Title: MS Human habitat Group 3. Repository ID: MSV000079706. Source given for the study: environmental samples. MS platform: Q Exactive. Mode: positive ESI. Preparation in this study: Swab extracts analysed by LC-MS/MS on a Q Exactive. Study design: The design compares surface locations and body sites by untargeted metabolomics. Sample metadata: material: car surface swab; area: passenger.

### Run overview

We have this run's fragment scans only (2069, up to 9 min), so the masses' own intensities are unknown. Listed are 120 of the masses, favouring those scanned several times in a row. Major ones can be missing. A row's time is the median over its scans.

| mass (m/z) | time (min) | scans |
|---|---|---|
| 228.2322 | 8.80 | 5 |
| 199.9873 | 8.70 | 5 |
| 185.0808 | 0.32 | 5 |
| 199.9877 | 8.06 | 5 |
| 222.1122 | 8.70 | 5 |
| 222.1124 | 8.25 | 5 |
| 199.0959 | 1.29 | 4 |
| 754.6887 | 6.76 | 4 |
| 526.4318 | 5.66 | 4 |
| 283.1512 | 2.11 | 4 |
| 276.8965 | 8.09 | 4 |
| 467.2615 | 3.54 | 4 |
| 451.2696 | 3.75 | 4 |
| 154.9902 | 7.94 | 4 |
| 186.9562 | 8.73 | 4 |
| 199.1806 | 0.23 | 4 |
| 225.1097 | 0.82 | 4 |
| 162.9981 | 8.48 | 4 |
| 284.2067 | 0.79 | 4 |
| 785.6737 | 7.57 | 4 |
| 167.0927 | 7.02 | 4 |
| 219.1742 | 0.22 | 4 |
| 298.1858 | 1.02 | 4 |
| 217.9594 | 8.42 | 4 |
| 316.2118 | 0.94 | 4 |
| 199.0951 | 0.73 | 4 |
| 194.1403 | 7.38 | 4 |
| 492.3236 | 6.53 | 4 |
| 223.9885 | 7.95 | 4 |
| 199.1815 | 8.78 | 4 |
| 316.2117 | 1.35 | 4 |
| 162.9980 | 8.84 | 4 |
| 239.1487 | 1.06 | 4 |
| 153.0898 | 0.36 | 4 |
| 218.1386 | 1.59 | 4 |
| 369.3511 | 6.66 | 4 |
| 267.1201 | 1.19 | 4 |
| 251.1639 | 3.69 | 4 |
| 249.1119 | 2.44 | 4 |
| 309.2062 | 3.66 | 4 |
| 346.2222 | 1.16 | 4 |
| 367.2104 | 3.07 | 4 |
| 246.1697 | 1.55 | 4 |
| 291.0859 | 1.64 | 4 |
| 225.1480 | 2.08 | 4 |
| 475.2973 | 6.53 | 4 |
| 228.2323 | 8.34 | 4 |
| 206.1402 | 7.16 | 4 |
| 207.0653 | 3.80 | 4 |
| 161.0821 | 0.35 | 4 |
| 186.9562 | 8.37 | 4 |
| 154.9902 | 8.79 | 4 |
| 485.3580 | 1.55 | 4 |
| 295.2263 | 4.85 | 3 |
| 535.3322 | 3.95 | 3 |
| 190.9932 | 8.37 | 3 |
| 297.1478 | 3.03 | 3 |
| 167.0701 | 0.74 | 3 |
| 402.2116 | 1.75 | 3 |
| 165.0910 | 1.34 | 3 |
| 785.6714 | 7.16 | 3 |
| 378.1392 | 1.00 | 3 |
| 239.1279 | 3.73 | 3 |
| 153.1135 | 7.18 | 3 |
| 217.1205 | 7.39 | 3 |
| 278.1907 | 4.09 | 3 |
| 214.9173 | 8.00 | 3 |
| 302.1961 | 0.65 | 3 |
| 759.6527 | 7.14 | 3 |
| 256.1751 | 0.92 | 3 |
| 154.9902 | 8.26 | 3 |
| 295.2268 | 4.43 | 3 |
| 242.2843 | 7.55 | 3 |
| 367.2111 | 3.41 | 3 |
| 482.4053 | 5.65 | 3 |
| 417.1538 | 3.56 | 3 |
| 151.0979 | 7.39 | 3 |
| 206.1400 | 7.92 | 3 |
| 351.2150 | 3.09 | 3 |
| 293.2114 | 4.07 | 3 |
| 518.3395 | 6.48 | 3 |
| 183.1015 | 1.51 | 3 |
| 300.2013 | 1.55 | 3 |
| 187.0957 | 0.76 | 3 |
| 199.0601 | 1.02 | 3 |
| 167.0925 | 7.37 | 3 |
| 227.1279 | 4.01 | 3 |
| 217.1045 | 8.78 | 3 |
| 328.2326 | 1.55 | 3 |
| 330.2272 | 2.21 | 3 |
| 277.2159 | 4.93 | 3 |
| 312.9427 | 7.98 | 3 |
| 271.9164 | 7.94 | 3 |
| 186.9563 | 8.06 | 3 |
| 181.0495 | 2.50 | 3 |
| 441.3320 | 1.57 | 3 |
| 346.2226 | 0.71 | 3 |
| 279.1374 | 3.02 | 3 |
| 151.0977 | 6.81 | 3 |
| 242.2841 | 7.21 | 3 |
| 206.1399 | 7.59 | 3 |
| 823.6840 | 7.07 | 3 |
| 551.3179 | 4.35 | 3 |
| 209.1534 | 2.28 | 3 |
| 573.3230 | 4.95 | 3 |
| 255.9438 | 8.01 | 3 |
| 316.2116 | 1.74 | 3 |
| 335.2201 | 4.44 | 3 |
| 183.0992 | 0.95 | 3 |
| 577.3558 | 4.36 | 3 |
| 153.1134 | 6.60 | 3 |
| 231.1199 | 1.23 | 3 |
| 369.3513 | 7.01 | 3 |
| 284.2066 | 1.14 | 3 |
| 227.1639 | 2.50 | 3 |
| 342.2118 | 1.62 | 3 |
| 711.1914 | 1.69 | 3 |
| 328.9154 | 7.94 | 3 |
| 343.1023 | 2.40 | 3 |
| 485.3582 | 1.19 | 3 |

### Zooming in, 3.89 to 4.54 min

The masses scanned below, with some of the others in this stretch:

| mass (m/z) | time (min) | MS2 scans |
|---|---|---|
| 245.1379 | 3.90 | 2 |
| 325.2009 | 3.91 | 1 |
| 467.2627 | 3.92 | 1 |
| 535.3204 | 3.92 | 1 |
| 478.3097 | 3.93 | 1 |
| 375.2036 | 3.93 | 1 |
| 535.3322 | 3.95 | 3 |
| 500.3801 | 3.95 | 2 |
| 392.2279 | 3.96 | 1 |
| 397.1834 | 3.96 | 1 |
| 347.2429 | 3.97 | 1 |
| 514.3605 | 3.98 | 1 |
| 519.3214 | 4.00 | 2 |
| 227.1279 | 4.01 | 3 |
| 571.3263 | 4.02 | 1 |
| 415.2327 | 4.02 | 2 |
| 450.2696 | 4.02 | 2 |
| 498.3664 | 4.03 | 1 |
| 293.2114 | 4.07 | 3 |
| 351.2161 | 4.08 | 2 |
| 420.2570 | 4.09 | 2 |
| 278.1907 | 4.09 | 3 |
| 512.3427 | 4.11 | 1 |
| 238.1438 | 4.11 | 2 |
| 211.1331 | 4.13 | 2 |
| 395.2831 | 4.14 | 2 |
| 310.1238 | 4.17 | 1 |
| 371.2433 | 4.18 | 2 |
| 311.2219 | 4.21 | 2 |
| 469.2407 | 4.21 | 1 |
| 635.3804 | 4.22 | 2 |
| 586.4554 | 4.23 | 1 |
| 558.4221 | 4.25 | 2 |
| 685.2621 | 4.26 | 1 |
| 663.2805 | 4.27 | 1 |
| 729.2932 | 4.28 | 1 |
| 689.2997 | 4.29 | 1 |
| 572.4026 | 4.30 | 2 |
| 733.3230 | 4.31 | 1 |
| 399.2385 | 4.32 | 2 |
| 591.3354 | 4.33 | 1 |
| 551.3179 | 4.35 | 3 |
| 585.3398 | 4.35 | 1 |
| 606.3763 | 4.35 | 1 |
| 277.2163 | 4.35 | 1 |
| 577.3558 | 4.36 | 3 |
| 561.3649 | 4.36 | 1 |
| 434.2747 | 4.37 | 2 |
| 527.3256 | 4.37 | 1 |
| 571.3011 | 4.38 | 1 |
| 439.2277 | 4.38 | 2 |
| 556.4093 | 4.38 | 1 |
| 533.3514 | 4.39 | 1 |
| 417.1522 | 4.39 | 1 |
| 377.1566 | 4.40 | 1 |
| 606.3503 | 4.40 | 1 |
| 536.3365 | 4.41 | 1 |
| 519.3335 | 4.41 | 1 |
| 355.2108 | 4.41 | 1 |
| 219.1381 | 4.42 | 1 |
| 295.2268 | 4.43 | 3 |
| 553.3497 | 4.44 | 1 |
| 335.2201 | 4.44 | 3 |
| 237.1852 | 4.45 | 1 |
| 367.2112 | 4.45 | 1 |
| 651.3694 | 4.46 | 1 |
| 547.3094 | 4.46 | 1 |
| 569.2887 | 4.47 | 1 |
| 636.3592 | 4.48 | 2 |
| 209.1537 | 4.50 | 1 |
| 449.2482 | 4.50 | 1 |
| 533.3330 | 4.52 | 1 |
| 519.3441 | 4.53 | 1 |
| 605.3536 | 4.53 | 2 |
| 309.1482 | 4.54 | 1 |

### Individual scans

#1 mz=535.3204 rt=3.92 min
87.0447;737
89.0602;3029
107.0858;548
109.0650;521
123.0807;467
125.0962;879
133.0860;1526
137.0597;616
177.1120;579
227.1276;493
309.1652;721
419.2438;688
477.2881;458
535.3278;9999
By mass alone: 109.0650 C7H9O+, 107.0858 C8H11+, 89.0602 C4H9O2+, 87.0447 C4H7O2+. Commonly read as 89.0602 (polyethylene glycol unit), though other structures fit.

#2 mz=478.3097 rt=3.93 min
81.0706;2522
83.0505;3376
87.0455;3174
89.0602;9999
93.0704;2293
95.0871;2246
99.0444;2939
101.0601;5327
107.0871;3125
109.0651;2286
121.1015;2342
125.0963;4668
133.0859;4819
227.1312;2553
By mass alone: 121.1015 C9H13+, 109.0651 C7H9O+, 101.0601 C5H9O2+, 99.0444 C5H7O2+, 93.0704 C7H9+, 89.0602 C4H9O2+, 81.0706 C6H9+. Commonly read as 89.0602 (polyethylene glycol unit), though other structures fit.

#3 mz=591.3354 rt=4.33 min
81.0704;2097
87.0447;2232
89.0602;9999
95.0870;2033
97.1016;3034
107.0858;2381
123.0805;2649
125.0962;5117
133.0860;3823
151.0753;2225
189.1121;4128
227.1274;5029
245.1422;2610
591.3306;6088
By mass alone: 107.0858 C8H11+, 97.1016 C7H13+, 89.0602 C4H9O2+, 87.0447 C4H7O2+, 81.0704 C6H9+. Commonly read as 89.0602 (polyethylene glycol unit), though other structures fit.

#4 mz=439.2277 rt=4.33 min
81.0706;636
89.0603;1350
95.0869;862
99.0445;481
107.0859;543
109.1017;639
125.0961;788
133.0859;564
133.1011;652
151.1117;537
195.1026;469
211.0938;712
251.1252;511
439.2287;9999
By mass alone: 109.1017 C8H13+, 107.0859 C8H11+, 99.0445 C5H7O2+, 89.0603 C4H9O2+, 81.0706 C6H9+. Commonly read as 89.0603 (polyethylene glycol unit), though other structures fit.

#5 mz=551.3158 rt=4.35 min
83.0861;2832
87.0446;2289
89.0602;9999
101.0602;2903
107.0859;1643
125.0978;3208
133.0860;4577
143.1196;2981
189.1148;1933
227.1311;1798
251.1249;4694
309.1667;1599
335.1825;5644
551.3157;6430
By mass alone: 107.0859 C8H11+, 101.0602 C5H9O2+, 89.0602 C4H9O2+, 87.0446 C4H7O2+, 83.0861 C6H11+. Commonly read as 89.0602 (polyethylene glycol unit), though other structures fit.

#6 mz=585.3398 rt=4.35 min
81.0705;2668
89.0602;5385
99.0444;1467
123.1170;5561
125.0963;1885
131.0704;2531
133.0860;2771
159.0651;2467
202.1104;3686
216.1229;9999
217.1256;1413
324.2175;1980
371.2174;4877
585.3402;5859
Ion formula probably C34H49O8+. The call may need more than this one scan.
Peak formulas, by exact mass: m/z 585.3402 precursor | m/z 159.0651 C7H11O4+ | m/z 131.0704 C6H11O3+ | m/z 123.1170 C9H15+ | m/z 99.0444 C5H7O2+ | m/z 81.0705 C6H9+

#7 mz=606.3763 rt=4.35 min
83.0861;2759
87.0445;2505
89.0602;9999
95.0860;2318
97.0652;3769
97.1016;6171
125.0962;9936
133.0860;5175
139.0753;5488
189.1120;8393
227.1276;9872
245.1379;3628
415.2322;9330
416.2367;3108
By mass alone: 97.1016 C7H13+, 97.0652 C6H9O+, 95.0860 C7H11+, 89.0602 C4H9O2+, 87.0445 C4H7O2+, 83.0861 C6H11+. Commonly read as 89.0602 (polyethylene glycol unit), though other structures fit.

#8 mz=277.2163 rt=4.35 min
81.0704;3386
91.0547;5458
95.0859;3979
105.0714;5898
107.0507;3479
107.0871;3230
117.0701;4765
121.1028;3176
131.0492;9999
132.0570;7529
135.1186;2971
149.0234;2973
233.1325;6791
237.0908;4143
By mass alone: 117.0701 C9H9+, 95.0859 C7H11+, 91.0547 C7H7+, 81.0704 C6H9+. Commonly read as 91.0547 (benzyl or tropylium), though other structures fit.

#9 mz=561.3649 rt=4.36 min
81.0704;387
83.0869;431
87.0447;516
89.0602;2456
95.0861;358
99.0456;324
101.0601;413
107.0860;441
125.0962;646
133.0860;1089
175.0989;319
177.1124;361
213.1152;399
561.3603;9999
Ranked ion formulas (unconfirmed): C28H54N2O7P+ 0.13; C30H49N4O6+ 0.12. By mass alone: 107.0860 C8H11+, 101.0601 C5H9O2+, 95.0861 C7H11+, 89.0602 C4H9O2+, 87.0447 C4H7O2+, 81.0704 C6H9+. Commonly read as 89.0602 (polyethylene glycol unit), though other structures fit.

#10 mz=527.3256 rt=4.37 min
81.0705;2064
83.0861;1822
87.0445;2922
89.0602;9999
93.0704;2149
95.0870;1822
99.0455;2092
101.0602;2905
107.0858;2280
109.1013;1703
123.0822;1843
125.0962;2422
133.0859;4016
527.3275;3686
By mass alone: 109.1013 C8H13+, 107.0858 C8H11+, 101.0602 C5H9O2+, 93.0704 C7H9+, 89.0602 C4H9O2+, 87.0445 C4H7O2+, 83.0861 C6H11+, 81.0705 C6H9+. Commonly read as 89.0602 (polyethylene glycol unit), though other structures fit.

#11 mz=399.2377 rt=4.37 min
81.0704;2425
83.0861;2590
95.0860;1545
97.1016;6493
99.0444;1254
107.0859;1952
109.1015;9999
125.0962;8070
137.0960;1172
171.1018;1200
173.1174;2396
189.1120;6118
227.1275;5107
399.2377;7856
C21H35O7+; most likely C21H34O7 as [M+H]+. No structure assigned.
Peak formulas, by exact mass: m/z 399.2377 precursor | m/z 227.1275 C12H19O4+ loss of C9H16O3 | m/z 189.1120 C9H17O4+ | m/z 173.1174 C9H17O3+ | m/z 171.1018 C9H15O3+ | m/z 137.0960 C9H13O+ | m/z 109.1015 C8H13+ | m/z 107.0859 C8H11+ | m/z 99.0444 C5H7O2+ | m/z 97.1016 C7H13+ | m/z 95.0860 C7H11+ | m/z 83.0861 C6H11+ | m/z 81.0704 C6H9+

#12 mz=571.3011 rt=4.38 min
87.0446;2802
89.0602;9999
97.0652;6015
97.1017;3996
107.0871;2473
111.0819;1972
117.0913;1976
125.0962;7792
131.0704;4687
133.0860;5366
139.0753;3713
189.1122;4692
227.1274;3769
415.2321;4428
Ranked ion formulas (unconfirmed): C31H43N2O8+ 0.45. By mass alone: 131.0704 C6H11O3+, 117.0913 C6H13O2+, 97.1017 C7H13+, 97.0652 C6H9O+, 89.0602 C4H9O2+, 87.0446 C4H7O2+. Commonly read as 89.0602 (polyethylene glycol unit), though other structures fit.

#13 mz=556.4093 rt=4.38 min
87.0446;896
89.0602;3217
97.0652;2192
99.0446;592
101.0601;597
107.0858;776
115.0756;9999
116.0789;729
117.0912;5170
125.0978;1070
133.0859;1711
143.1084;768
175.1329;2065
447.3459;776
By mass alone: 117.0912 C6H13O2+, 115.0756 C6H11O2+, 107.0858 C8H11+, 101.0601 C5H9O2+, 99.0446 C5H7O2+, 97.0652 C6H9O+, 89.0602 C4H9O2+, 87.0446 C4H7O2+. Commonly read as 89.0602 (polyethylene glycol unit), though other structures fit.

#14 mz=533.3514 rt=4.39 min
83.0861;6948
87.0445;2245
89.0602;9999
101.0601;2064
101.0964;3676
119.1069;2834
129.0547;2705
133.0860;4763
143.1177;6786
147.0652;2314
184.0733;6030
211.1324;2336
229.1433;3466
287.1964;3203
By mass alone: 129.0547 C6H9O3+, 119.1069 C6H15O2+, 101.0964 C6H13O+, 101.0601 C5H9O2+, 89.0602 C4H9O2+, 87.0445 C4H7O2+, 83.0861 C6H11+. Commonly read as 89.0602 (polyethylene glycol unit), though other structures fit.

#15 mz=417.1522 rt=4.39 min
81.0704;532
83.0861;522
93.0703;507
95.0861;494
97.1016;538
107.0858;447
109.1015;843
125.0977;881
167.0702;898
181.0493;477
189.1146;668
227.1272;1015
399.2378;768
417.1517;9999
Ion formula C20H26NaO8+; adduct and structure open. This ion alone may not settle the call.

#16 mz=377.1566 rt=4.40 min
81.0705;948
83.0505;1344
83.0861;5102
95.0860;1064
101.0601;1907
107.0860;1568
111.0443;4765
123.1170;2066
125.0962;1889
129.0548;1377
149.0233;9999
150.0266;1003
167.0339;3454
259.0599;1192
By mass alone: 129.0548 C6H9O3+, 123.1170 C9H15+, 111.0443 C6H7O2+, 107.0860 C8H11+, 101.0601 C5H9O2+, 95.0860 C7H11+, 83.0861 C6H11+, 81.0705 C6H9+.

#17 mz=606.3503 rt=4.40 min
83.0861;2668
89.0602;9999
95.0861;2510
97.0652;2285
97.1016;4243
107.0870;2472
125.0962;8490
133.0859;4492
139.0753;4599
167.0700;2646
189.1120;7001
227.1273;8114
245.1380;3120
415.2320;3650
Ion formula probably C29H52NO12+.
Peak formulas, by exact mass: m/z 415.2320 C21H35O8+ loss of C8H17NO4 | m/z 245.1380 C12H21O5+ | m/z 189.1120 C9H17O4+ | m/z 167.0700 C9H11O3+ | m/z 139.0753 C8H11O2+ | m/z 97.1016 C7H13+ | m/z 97.0652 C6H9O+ | m/z 95.0861 C7H11+ | m/z 89.0602 C4H9O2+ | m/z 83.0861 C6H11+

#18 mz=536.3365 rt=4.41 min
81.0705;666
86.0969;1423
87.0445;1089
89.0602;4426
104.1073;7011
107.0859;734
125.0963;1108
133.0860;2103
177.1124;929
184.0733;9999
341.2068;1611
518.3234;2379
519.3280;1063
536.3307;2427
Tentatively the lipid LPC 18:2;O (C26H50NO8P, [M+H]+). A better scan would help confirm this.
Peak formulas, by exact mass: m/z 536.3307 precursor | m/z 518.3234 C26H49NO7P+ loss of H2O | m/z 184.0733 C5H15NO4P+ | m/z 177.1124 C8H17O4+ | m/z 107.0859 C8H11+ | m/z 104.1073 C5H14NO+ | m/z 89.0602 C4H9O2+ | m/z 87.0445 C4H7O2+ | m/z 86.0969 C5H12N+ | m/z 81.0705 C6H9+

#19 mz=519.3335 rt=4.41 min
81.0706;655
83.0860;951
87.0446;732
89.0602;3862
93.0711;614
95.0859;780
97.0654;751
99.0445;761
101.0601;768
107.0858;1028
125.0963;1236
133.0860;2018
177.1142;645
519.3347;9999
Ion formula probably C30H47O7+.
Peak formulas, by exact mass: m/z 519.3347 precursor | m/z 107.0858 C8H11+ | m/z 101.0601 C5H9O2+ | m/z 99.0445 C5H7O2+ | m/z 97.0654 C6H9O+ | m/z 95.0859 C7H11+ | m/z 87.0446 C4H7O2+ | m/z 83.0860 C6H11+ | m/z 81.0706 C6H9+

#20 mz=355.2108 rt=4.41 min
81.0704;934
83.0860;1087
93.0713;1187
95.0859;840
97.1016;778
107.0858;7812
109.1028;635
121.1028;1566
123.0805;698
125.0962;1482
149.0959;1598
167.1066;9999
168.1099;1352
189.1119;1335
C19H31O6+; most likely C19H30O6 as [M+H]+. No structure assigned.
Peak formulas, by exact mass: m/z 189.1119 C9H17O4+ loss of C10H14O2 | m/z 167.1066 C10H15O2+ loss of C9H16O4 | m/z 149.0959 C10H13O+ | m/z 107.0858 C8H11+ | m/z 97.1016 C7H13+ | m/z 95.0859 C7H11+ | m/z 83.0860 C6H11+ | m/z 81.0704 C6H9+

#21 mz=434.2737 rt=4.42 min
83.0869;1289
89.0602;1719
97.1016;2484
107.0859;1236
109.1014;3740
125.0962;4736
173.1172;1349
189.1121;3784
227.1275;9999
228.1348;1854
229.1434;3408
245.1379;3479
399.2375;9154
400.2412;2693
C21H40NO8+; most likely C21H36O8 as [M+NH4]+. No structure assigned.
Peak formulas, by exact mass: m/z 399.2375 C21H35O7+ loss of H2O + NH3 | m/z 229.1434 C12H21O4+ | m/z 227.1275 C12H19O4+ | m/z 189.1121 C9H17O4+ | m/z 173.1172 C9H17O3+ | m/z 109.1014 C8H13+ | m/z 107.0859 C8H11+ | m/z 97.1016 C7H13+ | m/z 89.0602 C4H9O2+

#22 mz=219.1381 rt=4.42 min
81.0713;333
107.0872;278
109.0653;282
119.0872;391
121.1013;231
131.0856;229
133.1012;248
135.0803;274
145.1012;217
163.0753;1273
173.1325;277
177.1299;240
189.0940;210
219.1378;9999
Ion formula C14H19O2+; adduct and structure open. A better scan would help confirm this.

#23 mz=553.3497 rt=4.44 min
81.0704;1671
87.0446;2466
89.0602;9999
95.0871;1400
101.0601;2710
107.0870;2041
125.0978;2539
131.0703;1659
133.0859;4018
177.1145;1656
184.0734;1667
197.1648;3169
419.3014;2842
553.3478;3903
By mass alone: 131.0703 C6H11O3+, 101.0601 C5H9O2+, 89.0602 C4H9O2+, 87.0446 C4H7O2+, 81.0704 C6H9+. Commonly read as 89.0602 (polyethylene glycol unit), though other structures fit.

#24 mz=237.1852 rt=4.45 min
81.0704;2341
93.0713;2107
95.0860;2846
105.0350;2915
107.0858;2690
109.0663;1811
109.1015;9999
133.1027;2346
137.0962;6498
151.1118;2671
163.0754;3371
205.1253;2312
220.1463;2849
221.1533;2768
C15H25O2+; most likely C15H24O2 as [M+H]+. No structure assigned.

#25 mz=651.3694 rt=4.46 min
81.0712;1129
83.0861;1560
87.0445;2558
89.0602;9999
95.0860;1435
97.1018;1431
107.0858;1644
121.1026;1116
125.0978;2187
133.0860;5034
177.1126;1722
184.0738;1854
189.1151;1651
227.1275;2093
By mass alone: 107.0858 C8H11+, 97.1018 C7H13+, 95.0860 C7H11+, 89.0602 C4H9O2+, 87.0445 C4H7O2+, 83.0861 C6H11+. Commonly read as 89.0602 (polyethylene glycol unit), though other structures fit.

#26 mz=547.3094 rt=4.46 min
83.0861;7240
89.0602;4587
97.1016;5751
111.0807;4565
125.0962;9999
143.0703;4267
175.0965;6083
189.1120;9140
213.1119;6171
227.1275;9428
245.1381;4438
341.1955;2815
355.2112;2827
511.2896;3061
Ion formula probably C27H47O11+.
Peak formulas, by exact mass: m/z 511.2896 C27H43O9+ loss of 2 H2O | m/z 355.2112 C19H31O6+ loss of C8H16O5 | m/z 341.1955 C18H29O6+ | m/z 245.1381 C12H21O5+ | m/z 227.1275 C12H19O4+ | m/z 213.1119 C11H17O4+ | m/z 189.1120 C9H17O4+ | m/z 175.0965 C8H15O4+ | m/z 143.0703 C7H11O3+ | m/z 111.0807 C7H11O+ | m/z 97.1016 C7H13+ | m/z 89.0602 C4H9O2+ | m/z 83.0861 C6H11+

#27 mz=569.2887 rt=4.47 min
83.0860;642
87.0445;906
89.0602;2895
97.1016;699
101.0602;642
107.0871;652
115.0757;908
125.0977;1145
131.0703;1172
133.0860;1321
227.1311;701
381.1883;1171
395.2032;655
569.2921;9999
By mass alone: 131.0703 C6H11O3+, 115.0757 C6H11O2+, 101.0602 C5H9O2+, 97.1016 C7H13+, 89.0602 C4H9O2+, 87.0445 C4H7O2+, 83.0860 C6H11+. Commonly read as 89.0602 (polyethylene glycol unit), though other structures fit.

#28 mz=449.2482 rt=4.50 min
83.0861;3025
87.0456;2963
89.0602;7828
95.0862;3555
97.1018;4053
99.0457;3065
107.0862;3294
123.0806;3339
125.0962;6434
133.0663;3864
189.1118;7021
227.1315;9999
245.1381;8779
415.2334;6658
By mass alone: 107.0862 C8H11+, 97.1018 C7H13+, 95.0862 C7H11+, 89.0602 C4H9O2+, 83.0861 C6H11+. Commonly read as 89.0602 (polyethylene glycol unit), though other structures fit.

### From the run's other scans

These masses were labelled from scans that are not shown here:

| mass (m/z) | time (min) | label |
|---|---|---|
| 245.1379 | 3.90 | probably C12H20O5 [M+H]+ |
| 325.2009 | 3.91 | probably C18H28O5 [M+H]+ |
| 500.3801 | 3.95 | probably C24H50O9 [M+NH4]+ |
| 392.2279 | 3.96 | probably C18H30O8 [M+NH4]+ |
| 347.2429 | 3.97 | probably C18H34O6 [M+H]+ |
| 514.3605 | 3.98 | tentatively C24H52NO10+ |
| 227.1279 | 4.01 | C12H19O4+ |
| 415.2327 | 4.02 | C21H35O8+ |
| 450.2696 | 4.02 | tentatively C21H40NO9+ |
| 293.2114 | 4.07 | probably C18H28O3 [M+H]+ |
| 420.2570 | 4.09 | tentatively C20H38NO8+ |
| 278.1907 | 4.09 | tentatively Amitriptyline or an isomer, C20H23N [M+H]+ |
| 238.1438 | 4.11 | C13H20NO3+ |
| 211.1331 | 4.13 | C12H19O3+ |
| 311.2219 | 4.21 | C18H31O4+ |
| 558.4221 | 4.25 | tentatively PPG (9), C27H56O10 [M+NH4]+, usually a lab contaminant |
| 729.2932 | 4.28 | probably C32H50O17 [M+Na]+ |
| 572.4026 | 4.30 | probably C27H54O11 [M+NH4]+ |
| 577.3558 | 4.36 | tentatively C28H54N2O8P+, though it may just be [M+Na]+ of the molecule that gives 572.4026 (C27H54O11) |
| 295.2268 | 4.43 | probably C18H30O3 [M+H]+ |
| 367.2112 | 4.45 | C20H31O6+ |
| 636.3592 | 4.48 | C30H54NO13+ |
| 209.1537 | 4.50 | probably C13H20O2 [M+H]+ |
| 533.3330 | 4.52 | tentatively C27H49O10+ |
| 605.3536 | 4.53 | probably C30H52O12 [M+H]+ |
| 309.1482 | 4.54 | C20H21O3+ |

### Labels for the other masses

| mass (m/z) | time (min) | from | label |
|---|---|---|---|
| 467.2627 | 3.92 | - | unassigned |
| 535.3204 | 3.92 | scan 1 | unassigned |
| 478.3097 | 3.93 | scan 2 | unassigned |
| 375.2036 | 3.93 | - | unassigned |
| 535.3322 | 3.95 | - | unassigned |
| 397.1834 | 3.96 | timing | probably [M+Na]+ of the molecule that gives 392.2279 (C18H30O8) |
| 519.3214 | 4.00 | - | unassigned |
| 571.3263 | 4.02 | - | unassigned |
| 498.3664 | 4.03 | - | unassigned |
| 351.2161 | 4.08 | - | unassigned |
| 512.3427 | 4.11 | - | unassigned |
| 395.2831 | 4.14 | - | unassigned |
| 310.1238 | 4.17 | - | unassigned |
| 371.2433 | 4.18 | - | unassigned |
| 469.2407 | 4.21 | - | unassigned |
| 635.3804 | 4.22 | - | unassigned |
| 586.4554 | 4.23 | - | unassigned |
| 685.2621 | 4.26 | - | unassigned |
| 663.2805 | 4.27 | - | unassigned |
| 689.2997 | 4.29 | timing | probably [M+H-H2O]+ of the molecule that gives 729.2932 (C32H50O17) |
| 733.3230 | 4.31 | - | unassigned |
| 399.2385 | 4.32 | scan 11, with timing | probably [M+H-H2O]+ of the molecule that gives 434.2747 (C21H36O8) |
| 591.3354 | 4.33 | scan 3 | unassigned |
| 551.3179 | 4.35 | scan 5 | unassigned |
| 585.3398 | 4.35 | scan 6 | tentatively C34H49O8+ |
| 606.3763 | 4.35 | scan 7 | unassigned |
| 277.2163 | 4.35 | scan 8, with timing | probably [M+H-H2O]+ of the molecule that gives 295.2268 (C18H30O3) |
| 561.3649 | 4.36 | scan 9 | unassigned |
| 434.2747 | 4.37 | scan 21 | probably C21H36O8 [M+NH4]+ |
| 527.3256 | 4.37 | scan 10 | unassigned |
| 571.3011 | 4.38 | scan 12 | unassigned |
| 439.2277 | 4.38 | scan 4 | unassigned |
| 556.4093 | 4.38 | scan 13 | unassigned |
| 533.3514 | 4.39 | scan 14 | unassigned |
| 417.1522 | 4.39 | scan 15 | probably C20H26NaO8+ |
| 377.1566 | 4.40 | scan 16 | unassigned |
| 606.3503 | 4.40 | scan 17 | tentatively C29H52NO12+ |
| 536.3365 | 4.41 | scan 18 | tentatively LPC 18:2;O, C26H50NO8P [M+H]+ |
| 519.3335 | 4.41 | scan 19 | tentatively C30H47O7+ |
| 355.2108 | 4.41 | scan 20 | probably C19H30O6 [M+H]+ |
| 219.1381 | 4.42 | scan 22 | probably C14H19O2+ |
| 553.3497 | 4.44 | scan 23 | unassigned |
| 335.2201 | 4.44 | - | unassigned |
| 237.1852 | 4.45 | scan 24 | probably C15H24O2 [M+H]+ |
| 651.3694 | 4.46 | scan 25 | unassigned |
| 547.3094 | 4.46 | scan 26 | tentatively C27H47O11+ |
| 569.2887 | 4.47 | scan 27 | unassigned |
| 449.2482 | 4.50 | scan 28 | unassigned |
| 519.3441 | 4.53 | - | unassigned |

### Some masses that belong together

- At 3.96 min, 2 masses probably come from one molecule, C18H30O8: 392.2279 [M+NH4]+ and 397.1834 [M+Na]+.
- At 4.28 min, 2 masses probably come from one molecule, C32H50O17: 729.2932 [M+Na]+ and 689.2997 [M+H-H2O]+.
- At 4.37 min, 2 masses probably come from one molecule, C21H36O8: 434.2747 [M+NH4]+ and 399.2385 [M+H-H2O]+.
- At 4.43 min, 2 masses probably come from one molecule, C18H30O3: 295.2268 [M+H]+ and 277.2163 [M+H-H2O]+.